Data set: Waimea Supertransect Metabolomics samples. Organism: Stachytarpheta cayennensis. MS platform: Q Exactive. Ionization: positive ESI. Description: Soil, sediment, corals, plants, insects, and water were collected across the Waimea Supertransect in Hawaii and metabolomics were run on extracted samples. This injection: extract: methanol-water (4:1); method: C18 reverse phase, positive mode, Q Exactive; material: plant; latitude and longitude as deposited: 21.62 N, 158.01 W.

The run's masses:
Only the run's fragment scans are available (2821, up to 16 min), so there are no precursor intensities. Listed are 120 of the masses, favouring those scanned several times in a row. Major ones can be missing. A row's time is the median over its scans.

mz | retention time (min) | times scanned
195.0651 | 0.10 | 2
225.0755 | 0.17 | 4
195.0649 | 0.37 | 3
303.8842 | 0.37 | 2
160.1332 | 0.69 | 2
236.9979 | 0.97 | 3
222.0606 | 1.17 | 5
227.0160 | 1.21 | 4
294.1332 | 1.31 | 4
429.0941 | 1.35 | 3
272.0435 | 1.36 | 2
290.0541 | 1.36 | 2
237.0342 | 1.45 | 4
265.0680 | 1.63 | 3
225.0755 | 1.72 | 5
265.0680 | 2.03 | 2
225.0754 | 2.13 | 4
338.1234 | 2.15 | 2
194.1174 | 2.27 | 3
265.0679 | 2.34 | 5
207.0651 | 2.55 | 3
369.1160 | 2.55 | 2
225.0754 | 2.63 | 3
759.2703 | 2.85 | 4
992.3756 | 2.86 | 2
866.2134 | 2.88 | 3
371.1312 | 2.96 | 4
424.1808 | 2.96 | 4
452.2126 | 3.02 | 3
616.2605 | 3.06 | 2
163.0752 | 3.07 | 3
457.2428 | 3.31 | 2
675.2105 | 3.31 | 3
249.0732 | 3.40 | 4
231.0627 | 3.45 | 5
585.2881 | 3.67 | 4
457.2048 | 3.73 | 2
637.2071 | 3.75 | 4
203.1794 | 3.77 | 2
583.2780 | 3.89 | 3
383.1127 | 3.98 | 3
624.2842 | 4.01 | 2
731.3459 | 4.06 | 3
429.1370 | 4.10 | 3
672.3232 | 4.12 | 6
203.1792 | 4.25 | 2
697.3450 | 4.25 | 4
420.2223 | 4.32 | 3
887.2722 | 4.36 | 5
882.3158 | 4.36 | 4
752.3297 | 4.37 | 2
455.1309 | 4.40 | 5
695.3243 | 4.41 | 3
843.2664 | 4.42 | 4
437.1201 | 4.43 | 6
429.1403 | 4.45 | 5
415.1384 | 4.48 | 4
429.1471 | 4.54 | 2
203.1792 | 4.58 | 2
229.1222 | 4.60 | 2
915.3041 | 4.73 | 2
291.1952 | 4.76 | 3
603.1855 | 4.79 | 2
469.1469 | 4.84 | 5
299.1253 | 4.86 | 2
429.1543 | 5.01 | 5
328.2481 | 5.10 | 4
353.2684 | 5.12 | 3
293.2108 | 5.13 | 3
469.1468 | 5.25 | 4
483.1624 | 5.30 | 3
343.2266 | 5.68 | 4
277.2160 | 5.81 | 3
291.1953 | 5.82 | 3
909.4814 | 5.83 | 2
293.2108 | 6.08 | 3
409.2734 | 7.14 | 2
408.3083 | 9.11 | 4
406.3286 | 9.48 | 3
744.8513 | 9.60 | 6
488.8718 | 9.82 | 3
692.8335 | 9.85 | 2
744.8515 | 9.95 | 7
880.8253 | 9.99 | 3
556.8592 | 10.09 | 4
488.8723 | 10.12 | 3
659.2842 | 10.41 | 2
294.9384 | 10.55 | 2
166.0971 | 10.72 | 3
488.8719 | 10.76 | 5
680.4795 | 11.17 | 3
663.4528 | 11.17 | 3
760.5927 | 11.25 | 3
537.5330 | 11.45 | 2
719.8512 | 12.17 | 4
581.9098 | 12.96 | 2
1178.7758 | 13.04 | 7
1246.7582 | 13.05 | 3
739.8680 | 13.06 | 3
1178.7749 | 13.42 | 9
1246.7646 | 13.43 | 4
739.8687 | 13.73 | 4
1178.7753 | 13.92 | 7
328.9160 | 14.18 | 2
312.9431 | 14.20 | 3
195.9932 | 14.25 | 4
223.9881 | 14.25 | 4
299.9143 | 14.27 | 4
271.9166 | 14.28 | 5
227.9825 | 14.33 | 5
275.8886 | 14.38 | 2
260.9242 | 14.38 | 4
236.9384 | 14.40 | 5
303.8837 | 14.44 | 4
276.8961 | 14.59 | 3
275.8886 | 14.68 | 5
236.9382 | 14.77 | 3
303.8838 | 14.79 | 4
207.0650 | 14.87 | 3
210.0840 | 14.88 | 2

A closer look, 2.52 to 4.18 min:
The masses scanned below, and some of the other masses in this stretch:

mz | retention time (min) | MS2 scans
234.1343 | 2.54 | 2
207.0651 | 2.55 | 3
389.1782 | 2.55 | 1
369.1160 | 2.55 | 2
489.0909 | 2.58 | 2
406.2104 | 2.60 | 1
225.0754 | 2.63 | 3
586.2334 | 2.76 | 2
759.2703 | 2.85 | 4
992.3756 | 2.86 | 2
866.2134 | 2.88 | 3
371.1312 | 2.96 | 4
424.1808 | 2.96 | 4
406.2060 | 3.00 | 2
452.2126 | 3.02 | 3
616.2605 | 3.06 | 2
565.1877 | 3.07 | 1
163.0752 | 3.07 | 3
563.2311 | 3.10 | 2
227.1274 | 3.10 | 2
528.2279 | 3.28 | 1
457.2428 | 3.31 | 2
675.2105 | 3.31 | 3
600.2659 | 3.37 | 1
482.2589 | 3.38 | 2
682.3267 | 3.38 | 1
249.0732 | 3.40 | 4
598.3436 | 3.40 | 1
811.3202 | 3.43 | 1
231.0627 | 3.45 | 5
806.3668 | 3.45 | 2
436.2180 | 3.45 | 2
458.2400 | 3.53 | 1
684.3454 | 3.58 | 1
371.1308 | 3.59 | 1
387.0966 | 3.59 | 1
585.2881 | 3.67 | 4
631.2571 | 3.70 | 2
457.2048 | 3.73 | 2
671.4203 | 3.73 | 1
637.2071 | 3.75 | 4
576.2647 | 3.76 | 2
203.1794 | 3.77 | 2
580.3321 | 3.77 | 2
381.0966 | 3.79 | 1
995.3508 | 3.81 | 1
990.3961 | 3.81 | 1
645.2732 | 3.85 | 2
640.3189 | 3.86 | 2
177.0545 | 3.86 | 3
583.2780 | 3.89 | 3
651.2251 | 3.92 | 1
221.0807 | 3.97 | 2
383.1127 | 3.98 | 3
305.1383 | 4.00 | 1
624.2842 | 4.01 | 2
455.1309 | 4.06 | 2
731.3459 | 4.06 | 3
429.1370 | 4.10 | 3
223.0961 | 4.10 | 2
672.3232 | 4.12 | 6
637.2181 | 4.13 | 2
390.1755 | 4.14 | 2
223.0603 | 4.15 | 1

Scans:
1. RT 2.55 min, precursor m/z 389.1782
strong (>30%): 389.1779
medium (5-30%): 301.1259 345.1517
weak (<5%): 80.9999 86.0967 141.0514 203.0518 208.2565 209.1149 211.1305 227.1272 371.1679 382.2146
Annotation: Ion C16H30NaO9+, likely [M+Na]+ of C16H30O9; structure open. Estimated probability 0.99.
Peaks: m/z 389.1779 precursor; m/z 371.1679 C16H28NaO8+ (H2O lost); m/z 345.1517 C14H26NaO8+ (C2H4O lost); m/z 301.1259 C12H22NaO7+ (C4H8O2 lost); m/z 227.1272 C12H19O4+; m/z 211.1305 C10H20NaO3+; m/z 209.1149 C10H18NaO3+

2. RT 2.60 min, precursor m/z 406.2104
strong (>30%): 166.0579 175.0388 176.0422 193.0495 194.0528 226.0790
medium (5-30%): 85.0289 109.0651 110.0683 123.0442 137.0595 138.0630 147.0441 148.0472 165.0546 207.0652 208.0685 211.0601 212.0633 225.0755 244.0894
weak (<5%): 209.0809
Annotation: Fragments with one fitting formula: 123.0442 C7H7O2+, 109.0651 C7H9O+, 85.0289 C4H5O2+.

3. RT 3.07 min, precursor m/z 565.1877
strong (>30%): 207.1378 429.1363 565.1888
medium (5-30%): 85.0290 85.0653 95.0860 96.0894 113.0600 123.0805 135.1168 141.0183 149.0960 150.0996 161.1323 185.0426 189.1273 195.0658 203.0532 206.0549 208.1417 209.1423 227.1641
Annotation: Fragments with one fitting formula: 161.1323 C12H17+, 149.0960 C10H13O+, 141.0183 C6H5O4+, 135.1168 C10H15+, 123.0805 C8H11O+, 113.0600 C6H9O2+, 95.0860 C7H11+, 85.0653 C5H9O+, 85.0290 C4H5O2+.

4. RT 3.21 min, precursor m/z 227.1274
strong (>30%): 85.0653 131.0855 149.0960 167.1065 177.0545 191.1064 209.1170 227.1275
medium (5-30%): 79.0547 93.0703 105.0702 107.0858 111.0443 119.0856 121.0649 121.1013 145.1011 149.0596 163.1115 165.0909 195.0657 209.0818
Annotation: Level 3: C12H18O4 | [M+H]+ | 12-hydroxyjasmonic acid or isomer | O=C(O)CC1CCC(=O)C1CC=CCCO. (Lipids and lipid-like molecules > Fatty Acyls).
Peaks: m/z 227.1275 precursor; m/z 209.1170 C12H17O3+ (H2O lost); m/z 191.1064 C12H15O2+ (2 H2O lost); m/z 167.1065 C10H15O2+ (C2H4O2 lost); m/z 165.0909 C10H13O2+ (C2H6O2 lost); m/z 163.1115 C11H15O+ (CH2O2 + H2O lost); m/z 149.0960 C10H13O+ (C2H6O3 lost); m/z 149.0596 C9H9O2+; m/z 145.1011 C11H13+; m/z 131.0855 C10H11+; m/z 121.1013 C9H13+; m/z 121.0649 C8H9O+; m/z 119.0856 C9H11+; m/z 111.0443 C6H7O2+; m/z 107.0858 C8H11+; m/z 105.0702 C8H9+; m/z 93.0703 C7H9+; m/z 85.0653 C5H9O+; m/z 79.0547 C6H7+

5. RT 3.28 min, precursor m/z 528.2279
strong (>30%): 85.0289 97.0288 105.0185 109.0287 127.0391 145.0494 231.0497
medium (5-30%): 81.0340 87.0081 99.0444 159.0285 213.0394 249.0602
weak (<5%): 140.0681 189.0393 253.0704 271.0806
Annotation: Ion C21H38NO14+, likely [M+NH4]+ of C21H34O14; structure open. Estimated probability 1.00.
Peaks: m/z 249.0602 C9H13O8+; m/z 231.0497 C9H11O7+; m/z 213.0394 C9H9O6+; m/z 159.0285 C6H7O5+; m/z 145.0494 C6H9O4+; m/z 127.0391 C6H7O3+; m/z 109.0287 C6H5O2+; m/z 105.0185 C3H5O4+; m/z 99.0444 C5H7O2+; m/z 97.0288 C5H5O2+; m/z 87.0081 C3H3O3+; m/z 85.0289 C4H5O2+; m/z 81.0340 C5H5O+

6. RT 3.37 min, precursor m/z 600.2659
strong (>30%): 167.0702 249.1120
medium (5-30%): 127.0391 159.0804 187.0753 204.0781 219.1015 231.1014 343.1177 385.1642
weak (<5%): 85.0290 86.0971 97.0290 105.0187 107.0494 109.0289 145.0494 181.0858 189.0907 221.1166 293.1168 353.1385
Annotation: Ion C28H42NO13+, likely [M+NH4]+ of C28H38O13; structure open. Estimated probability 0.81.
Peaks: m/z 249.1120 C14H17O4+; m/z 231.1014 C14H15O3+; m/z 219.1015 C13H15O3+; m/z 187.0753 C12H11O2+; m/z 167.0702 C9H11O3+; m/z 159.0804 C11H11O+; m/z 127.0391 C6H7O3+; m/z 105.0187 C3H5O4+; m/z 85.0290 C4H5O2+

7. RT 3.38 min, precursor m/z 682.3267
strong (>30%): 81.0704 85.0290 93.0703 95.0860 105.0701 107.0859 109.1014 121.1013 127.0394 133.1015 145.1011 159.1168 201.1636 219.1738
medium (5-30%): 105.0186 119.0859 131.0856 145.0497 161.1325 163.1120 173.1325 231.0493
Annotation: Best ion formula, uncertain: C30H52NO16+. Estimated probability 0.75.
Peaks: m/z 231.0493 C9H11O7+; m/z 219.1738 C15H23O+; m/z 201.1636 C15H21+; m/z 173.1325 C13H17+; m/z 163.1120 C11H15O+; m/z 161.1325 C12H17+; m/z 159.1168 C12H15+; m/z 145.1011 C11H13+; m/z 145.0497 C6H9O4+; m/z 133.1015 C10H13+; m/z 131.0856 C10H11+; m/z 127.0394 C6H7O3+; m/z 121.1013 C9H13+; m/z 119.0859 C9H11+; m/z 109.1014 C8H13+; m/z 107.0859 C8H11+; m/z 105.0701 C8H9+; m/z 105.0186 C3H5O4+; m/z 95.0860 C7H11+; m/z 93.0703 C7H9+; m/z 85.0290 C4H5O2+; m/z 81.0704 C6H9+

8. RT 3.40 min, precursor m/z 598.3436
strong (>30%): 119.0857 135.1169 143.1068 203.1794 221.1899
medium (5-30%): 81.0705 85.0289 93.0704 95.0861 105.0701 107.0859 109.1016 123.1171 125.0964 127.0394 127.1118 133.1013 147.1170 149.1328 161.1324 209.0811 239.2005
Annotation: Ion C27H52NO13+, likely [M+NH4]+ of C27H48O13; structure open. Estimated probability 0.99.
Peaks: m/z 239.2005 C15H27O2+; m/z 221.1899 C15H25O+; m/z 209.0811 C11H13O4+; m/z 203.1794 C15H23+; m/z 161.1324 C12H17+; m/z 149.1328 C11H17+; m/z 147.1170 C11H15+; m/z 143.1068 C8H15O2+; m/z 135.1169 C10H15+; m/z 133.1013 C10H13+; m/z 127.1118 C8H15O+; m/z 127.0394 C6H7O3+; m/z 125.0964 C8H13O+; m/z 123.1171 C9H15+; m/z 119.0857 C9H11+; m/z 109.1016 C8H13+; m/z 107.0859 C8H11+; m/z 105.0701 C8H9+; m/z 95.0861 C7H11+; m/z 93.0704 C7H9+; m/z 85.0289 C4H5O2+; m/z 81.0705 C6H9+

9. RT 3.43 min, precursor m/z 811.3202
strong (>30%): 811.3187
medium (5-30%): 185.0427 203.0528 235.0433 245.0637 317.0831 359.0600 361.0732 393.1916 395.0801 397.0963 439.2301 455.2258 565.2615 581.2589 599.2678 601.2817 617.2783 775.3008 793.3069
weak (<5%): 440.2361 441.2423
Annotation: Losses from the precursor: 2 H2O to 775.3008.

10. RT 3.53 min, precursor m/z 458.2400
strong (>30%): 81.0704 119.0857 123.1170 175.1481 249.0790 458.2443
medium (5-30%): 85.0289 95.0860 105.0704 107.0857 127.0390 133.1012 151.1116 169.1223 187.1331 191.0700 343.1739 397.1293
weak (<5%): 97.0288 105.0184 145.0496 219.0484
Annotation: Fragments with one fitting formula: 169.1223 C10H17O2+, 151.1116 C10H15O+, 133.1012 C10H13+, 127.0390 C6H7O3+, 123.1170 C9H15+, 119.0857 C9H11+, 107.0857 C8H11+, 105.0704 C8H9+, 95.0860 C7H11+, 85.0289 C4H5O2+, 81.0704 C6H9+.

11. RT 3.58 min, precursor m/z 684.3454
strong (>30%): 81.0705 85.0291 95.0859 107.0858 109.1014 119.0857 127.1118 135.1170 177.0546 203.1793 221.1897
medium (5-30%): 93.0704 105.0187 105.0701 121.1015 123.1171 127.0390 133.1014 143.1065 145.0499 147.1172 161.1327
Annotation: Ion C30H54NO16+, likely [M+NH4]+ of C30H50O16; structure open. Estimated probability 0.97.
Peaks: m/z 221.1897 C15H25O+; m/z 203.1793 C15H23+; m/z 177.0546 C10H9O3+; m/z 161.1327 C12H17+; m/z 147.1172 C11H15+; m/z 145.0499 C6H9O4+; m/z 143.1065 C8H15O2+; m/z 135.1170 C10H15+; m/z 133.1014 C10H13+; m/z 127.1118 C8H15O+; m/z 127.0390 C6H7O3+; m/z 123.1171 C9H15+; m/z 121.1015 C9H13+; m/z 119.0857 C9H11+; m/z 109.1014 C8H13+; m/z 107.0858 C8H11+; m/z 105.0701 C8H9+; m/z 105.0187 C3H5O4+; m/z 95.0859 C7H11+; m/z 93.0704 C7H9+; m/z 85.0291 C4H5O2+; m/z 81.0705 C6H9+

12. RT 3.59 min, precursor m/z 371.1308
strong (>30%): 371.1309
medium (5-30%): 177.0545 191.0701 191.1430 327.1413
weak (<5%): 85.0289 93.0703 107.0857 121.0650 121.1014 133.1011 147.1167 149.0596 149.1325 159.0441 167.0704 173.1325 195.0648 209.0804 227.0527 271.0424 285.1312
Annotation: Ion C15H24NaO9+, likely [M+Na]+ of C15H24O9; structure open. Another ion of the same compound would help confirm this. Estimated probability 0.93.
Peaks: m/z 371.1309 precursor; m/z 327.1413 C14H24NaO7+ (CO2 lost); m/z 285.1312 C12H22NaO6+ (C3H2O3 lost); m/z 271.0424 C9H12NaO8+; m/z 227.0527 C8H12NaO6+; m/z 209.0804 C11H13O4+; m/z 195.0648 C10H11O4+; m/z 191.1430 C13H19O+; m/z 191.0701 C11H11O3+; m/z 177.0545 C10H9O3+; m/z 173.1325 C13H17+; m/z 167.0704 C9H11O3+; m/z 149.1325 C11H17+; m/z 149.0596 C9H9O2+; m/z 147.1167 C11H15+; m/z 133.1011 C10H13+; m/z 121.0650 C8H9O+; m/z 107.0857 C8H11+; m/z 85.0289 C4H5O2+

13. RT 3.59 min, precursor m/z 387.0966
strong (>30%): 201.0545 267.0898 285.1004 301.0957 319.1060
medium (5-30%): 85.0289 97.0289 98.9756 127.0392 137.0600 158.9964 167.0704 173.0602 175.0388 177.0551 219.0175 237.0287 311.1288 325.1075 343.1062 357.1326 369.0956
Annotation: Fragments with one fitting formula: 137.0600 C8H9O2+, 127.0392 C6H7O3+, 97.0289 C5H5O2+, 85.0289 C4H5O2+.

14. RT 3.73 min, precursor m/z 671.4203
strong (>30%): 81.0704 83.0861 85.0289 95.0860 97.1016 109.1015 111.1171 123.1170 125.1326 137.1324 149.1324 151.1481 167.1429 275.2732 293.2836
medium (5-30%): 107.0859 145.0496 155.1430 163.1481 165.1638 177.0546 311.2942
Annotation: Ion C32H63O14+, likely [M+H]+ of C32H62O14; structure open. Estimated probability 0.95.
Peaks: m/z 311.2942 C20H39O2+; m/z 293.2836 C20H37O+; m/z 275.2732 C20H35+; m/z 177.0546 C10H9O3+; m/z 167.1429 C11H19O+; m/z 165.1638 C12H21+; m/z 163.1481 C12H19+; m/z 155.1430 C10H19O+; m/z 151.1481 C11H19+; m/z 149.1324 C11H17+; m/z 145.0496 C6H9O4+; m/z 137.1324 C10H17+; m/z 125.1326 C9H17+; m/z 123.1170 C9H15+; m/z 111.1171 C8H15+; m/z 109.1015 C8H13+; m/z 107.0859 C8H11+; m/z 97.1016 C7H13+; m/z 95.0860 C7H11+; m/z 85.0289 C4H5O2+; m/z 83.0861 C6H11+; m/z 81.0704 C6H9+

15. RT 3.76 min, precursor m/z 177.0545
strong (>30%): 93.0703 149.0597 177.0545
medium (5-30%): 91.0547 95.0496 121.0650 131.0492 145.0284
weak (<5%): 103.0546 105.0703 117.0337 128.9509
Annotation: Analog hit: Caffeic acid | O=C(O)C=Cc1ccc(O)c(O)c1 | [M+H-H2O]+ | delta +14.0157 | +CH2. Ion formula C10H9O3+. The link is tentative.
Peaks: m/z 177.0545 precursor; m/z 149.0597 C9H9O2+ (CO lost); m/z 145.0284 C9H5O2+ (CH4O lost); m/z 131.0492 C9H7O+ (CH2O2 lost); m/z 121.0650 C8H9O+ (C2O2 lost); m/z 117.0337 C8H5O+ (C2H4O2 lost); m/z 103.0546 C8H7+ (C2H2O3 lost); m/z 95.0496 C6H7O+ (C4H2O2 lost); m/z 93.0703 C7H9+ (C3O3 lost)

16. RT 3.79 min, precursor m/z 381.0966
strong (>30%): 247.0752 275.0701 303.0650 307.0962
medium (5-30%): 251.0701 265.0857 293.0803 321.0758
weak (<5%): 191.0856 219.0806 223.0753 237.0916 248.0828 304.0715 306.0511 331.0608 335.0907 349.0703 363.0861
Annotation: Best ion formula, uncertain: C21H17O7+. Estimated probability 0.66.
Peaks: m/z 363.0861 C21H15O6+ (H2O lost); m/z 349.0703 C20H13O6+ (CH4O lost); m/z 321.0758 C19H13O5+ (C2H4O2 lost); m/z 307.0962 C19H15O4+ (C2H2O3 lost); m/z 303.0650 C19H11O4+ (C2H6O3 lost); m/z 293.0803 C18H13O4+ (C3H4O3 lost); m/z 275.0701 C18H11O3+; m/z 265.0857 C17H13O3+; m/z 251.0701 C16H11O3+; m/z 247.0752 C17H11O2+; m/z 237.0916 C16H13O2+; m/z 219.0806 C16H11O+

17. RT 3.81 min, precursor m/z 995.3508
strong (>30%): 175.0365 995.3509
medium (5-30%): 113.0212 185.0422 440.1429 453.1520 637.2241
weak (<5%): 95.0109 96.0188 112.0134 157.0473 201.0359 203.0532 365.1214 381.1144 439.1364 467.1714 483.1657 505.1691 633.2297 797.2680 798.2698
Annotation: Ion C48H60NaO21+, likely [M+Na]+ of C48H60O21; structure open. Estimated probability 0.90.
Candidates for C48H60O21 [M+Na]+, with the chance of each: COc1cc(C(O)C(CO)Oc2c(OC)cc(C3OCC4C(c5cc(OC)c(OC(COC6OC(CO)C(O)C(O)C6O)C(O)c6ccc(O)c(OC)c6)c(OC)c5)OCC34)cc2OC)ccc1O (in silico), p=9%; COc1cc(C(O)C(CO)Oc2c(OC)cc(C3OCC4C(c5cc(OC)c(OC(CO)C(OC6OC(CO)C(O)C(O)C6O)c6ccc(O)c(OC)c6)c(OC)c5)OCC34)cc2OC)ccc1O (in silico), p=3%; not listed, p=88%
Peaks: m/z 995.3509 precursor; m/z 797.2680 C40H45O17+; m/z 483.1657 C26H27O9+; m/z 467.1714 C26H27O8+; m/z 453.1520 C23H26NaO8+; m/z 439.1364 C22H24NaO8+; m/z 365.1214 C16H22NaO8+; m/z 203.0532 C6H12NaO6+; m/z 185.0422 C6H10NaO5+; m/z 175.0365 C8H8NaO3+; m/z 113.0212 C3H6NaO3+; m/z 95.0109 C3H4NaO2+

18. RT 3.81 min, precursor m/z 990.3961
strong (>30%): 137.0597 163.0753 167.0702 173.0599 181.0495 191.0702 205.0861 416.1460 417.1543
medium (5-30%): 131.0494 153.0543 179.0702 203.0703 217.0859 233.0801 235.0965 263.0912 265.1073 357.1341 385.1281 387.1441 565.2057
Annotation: Appears at about the same time as scan 17, and together they fit one molecule, C48H60O21, as [M+Na]+ there and [M+NH4]+ here. So this ion is probably C48H64NO21+.
Peaks: m/z 565.2057 C31H33O10+; m/z 417.1543 C22H25O8+; m/z 416.1460 C22H24O8+•; m/z 387.1441 C21H23O7+; m/z 385.1281 C21H21O7+; m/z 357.1341 C20H21O6+; m/z 265.1073 C14H17O5+; m/z 263.0912 C14H15O5+; m/z 235.0965 C13H15O4+; m/z 217.0859 C13H13O3+; m/z 205.0861 C12H13O3+; m/z 203.0703 C12H11O3+; m/z 191.0702 C11H11O3+; m/z 181.0495 C9H9O4+; m/z 179.0702 C10H11O3+; m/z 173.0599 C11H9O2+; m/z 167.0702 C9H11O3+; m/z 163.0753 C10H11O2+; m/z 153.0543 C8H9O3+; m/z 137.0597 C8H9O2+; m/z 131.0494 C9H7O+

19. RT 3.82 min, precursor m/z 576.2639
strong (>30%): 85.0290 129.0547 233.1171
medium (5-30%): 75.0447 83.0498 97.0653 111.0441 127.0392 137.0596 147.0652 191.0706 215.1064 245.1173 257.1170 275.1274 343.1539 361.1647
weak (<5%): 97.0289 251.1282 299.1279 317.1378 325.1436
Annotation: Ion C26H42NO13+, likely [M+NH4]+ of C26H38O13; structure open. Estimated probability 0.98.
Peaks: m/z 299.1279 C18H19O4+; m/z 275.1274 C16H19O4+; m/z 257.1170 C16H17O3+; m/z 251.1282 C14H19O4+; m/z 245.1173 C15H17O3+; m/z 233.1171 C14H17O3+; m/z 215.1064 C14H15O2+; m/z 191.0706 C11H11O3+; m/z 147.0652 C6H11O4+; m/z 137.0596 C8H9O2+; m/z 129.0547 C6H9O3+; m/z 127.0392 C6H7O3+; m/z 111.0441 C6H7O2+; m/z 97.0653 C6H9O+; m/z 97.0289 C5H5O2+; m/z 85.0290 C4H5O2+; m/z 83.0498 C5H7O+; m/z 75.0447 C3H7O2+

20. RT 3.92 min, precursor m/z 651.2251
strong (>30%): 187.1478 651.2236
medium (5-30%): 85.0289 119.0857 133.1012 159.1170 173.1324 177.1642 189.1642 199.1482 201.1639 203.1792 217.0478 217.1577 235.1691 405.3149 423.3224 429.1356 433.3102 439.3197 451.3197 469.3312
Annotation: Fragments with one fitting formula: 173.1324 C13H17+, 159.1170 C12H15+, 133.1012 C10H13+, 119.0857 C9H11+, 85.0289 C4H5O2+.

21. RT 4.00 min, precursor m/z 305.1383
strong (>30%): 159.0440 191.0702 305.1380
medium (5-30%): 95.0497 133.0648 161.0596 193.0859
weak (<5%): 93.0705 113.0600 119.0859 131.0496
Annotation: Level 3: related to the [M+H]+ ion of mycophenolic acid, COc1c(C)c2c(c(O)c1CC=C(C)CCC(=O)O)C(=O)OC2, with -O (-15.9949 Da). So [M+H]+ of C17H20O5. Likely change: one oxygen fewer (a deoxy form). The scaffold is a hypothesis.
Peaks: m/z 305.1380 precursor; m/z 191.0702 C11H11O3+; m/z 161.0596 C10H9O2+; m/z 159.0440 C10H7O2+; m/z 133.0648 C9H9O+; m/z 131.0496 C9H7O+; m/z 119.0859 C9H11+

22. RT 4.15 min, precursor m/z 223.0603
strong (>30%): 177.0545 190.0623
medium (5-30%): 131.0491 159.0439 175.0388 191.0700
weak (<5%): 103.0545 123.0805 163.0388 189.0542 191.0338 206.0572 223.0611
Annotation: Ion C11H11O5+, likely [M+H]+ of C11H10O5; structure open.

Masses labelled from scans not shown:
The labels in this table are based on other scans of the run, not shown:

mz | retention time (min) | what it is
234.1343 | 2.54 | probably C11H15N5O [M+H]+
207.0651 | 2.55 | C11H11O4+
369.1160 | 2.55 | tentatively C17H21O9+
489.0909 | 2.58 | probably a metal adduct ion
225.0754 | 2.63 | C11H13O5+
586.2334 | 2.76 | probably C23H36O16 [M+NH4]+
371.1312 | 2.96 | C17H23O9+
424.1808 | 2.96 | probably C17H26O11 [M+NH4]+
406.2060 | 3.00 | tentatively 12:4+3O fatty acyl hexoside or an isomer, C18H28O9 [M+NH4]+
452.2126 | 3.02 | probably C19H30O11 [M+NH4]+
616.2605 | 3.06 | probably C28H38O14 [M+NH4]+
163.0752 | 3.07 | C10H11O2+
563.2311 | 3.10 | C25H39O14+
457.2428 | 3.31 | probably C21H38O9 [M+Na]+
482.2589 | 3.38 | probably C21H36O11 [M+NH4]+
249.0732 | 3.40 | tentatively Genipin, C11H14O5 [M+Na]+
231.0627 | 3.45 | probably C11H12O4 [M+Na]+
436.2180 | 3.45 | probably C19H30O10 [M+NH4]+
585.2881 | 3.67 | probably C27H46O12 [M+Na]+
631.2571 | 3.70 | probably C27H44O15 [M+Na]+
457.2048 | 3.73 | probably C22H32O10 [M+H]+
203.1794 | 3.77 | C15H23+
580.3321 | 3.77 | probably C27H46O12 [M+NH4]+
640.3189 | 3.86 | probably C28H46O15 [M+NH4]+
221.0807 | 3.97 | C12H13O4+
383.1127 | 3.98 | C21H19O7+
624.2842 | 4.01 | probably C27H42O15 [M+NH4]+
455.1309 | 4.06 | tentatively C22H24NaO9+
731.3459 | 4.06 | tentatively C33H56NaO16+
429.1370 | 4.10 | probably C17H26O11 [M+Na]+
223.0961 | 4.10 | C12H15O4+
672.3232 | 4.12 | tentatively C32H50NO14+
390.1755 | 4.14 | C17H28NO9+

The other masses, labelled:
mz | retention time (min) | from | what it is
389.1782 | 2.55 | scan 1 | probably C16H30O9 [M+Na]+
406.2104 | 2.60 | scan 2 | unlabelled
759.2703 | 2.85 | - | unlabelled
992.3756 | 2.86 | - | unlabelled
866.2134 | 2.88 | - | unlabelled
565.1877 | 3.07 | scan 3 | unlabelled
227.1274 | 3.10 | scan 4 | tentatively 12-hydroxyjasmonic acid or an isomer, C12H18O4 [M+H]+
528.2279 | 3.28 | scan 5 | probably C21H34O14 [M+NH4]+
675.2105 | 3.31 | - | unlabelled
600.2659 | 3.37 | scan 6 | probably C28H38O13 [M+NH4]+
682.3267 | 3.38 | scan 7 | tentatively C30H52NO16+
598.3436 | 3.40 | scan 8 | probably C27H48O13 [M+NH4]+
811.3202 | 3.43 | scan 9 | unlabelled
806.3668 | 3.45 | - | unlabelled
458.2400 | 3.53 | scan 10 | unlabelled
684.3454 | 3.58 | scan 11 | probably C30H50O16 [M+NH4]+
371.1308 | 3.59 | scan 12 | probably C15H24O9 [M+Na]+
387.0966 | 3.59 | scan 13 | unlabelled
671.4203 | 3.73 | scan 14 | probably C32H62O14 [M+H]+
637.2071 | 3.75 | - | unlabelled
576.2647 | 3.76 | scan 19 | probably C26H38O13 [M+NH4]+
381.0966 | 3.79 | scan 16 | tentatively C21H17O7+
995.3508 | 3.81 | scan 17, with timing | probably [M+Na]+ of the molecule that gives 990.3961 (C48H60O21)
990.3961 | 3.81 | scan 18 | probably C48H60O21 [M+NH4]+
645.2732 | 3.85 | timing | probably [M+Na]+ of the molecule that gives 640.3189 (C28H46O15)
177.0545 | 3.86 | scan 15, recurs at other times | C10H9O3+ (perhaps background, or a peak's tail)
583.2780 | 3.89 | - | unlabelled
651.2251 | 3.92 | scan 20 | unlabelled
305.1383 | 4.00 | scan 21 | probably C17H20O5 [M+H]+
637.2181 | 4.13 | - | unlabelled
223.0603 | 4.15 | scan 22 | probably C11H10O5 [M+H]+

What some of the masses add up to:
- At 3.81 min, 2 masses probably come from one molecule, C48H60O21: 990.3961 [M+NH4]+ and 995.3508 [M+Na]+.
- At 3.86 min, 2 masses probably come from one molecule, C28H46O15: 640.3189 [M+NH4]+ and 645.2732 [M+Na]+.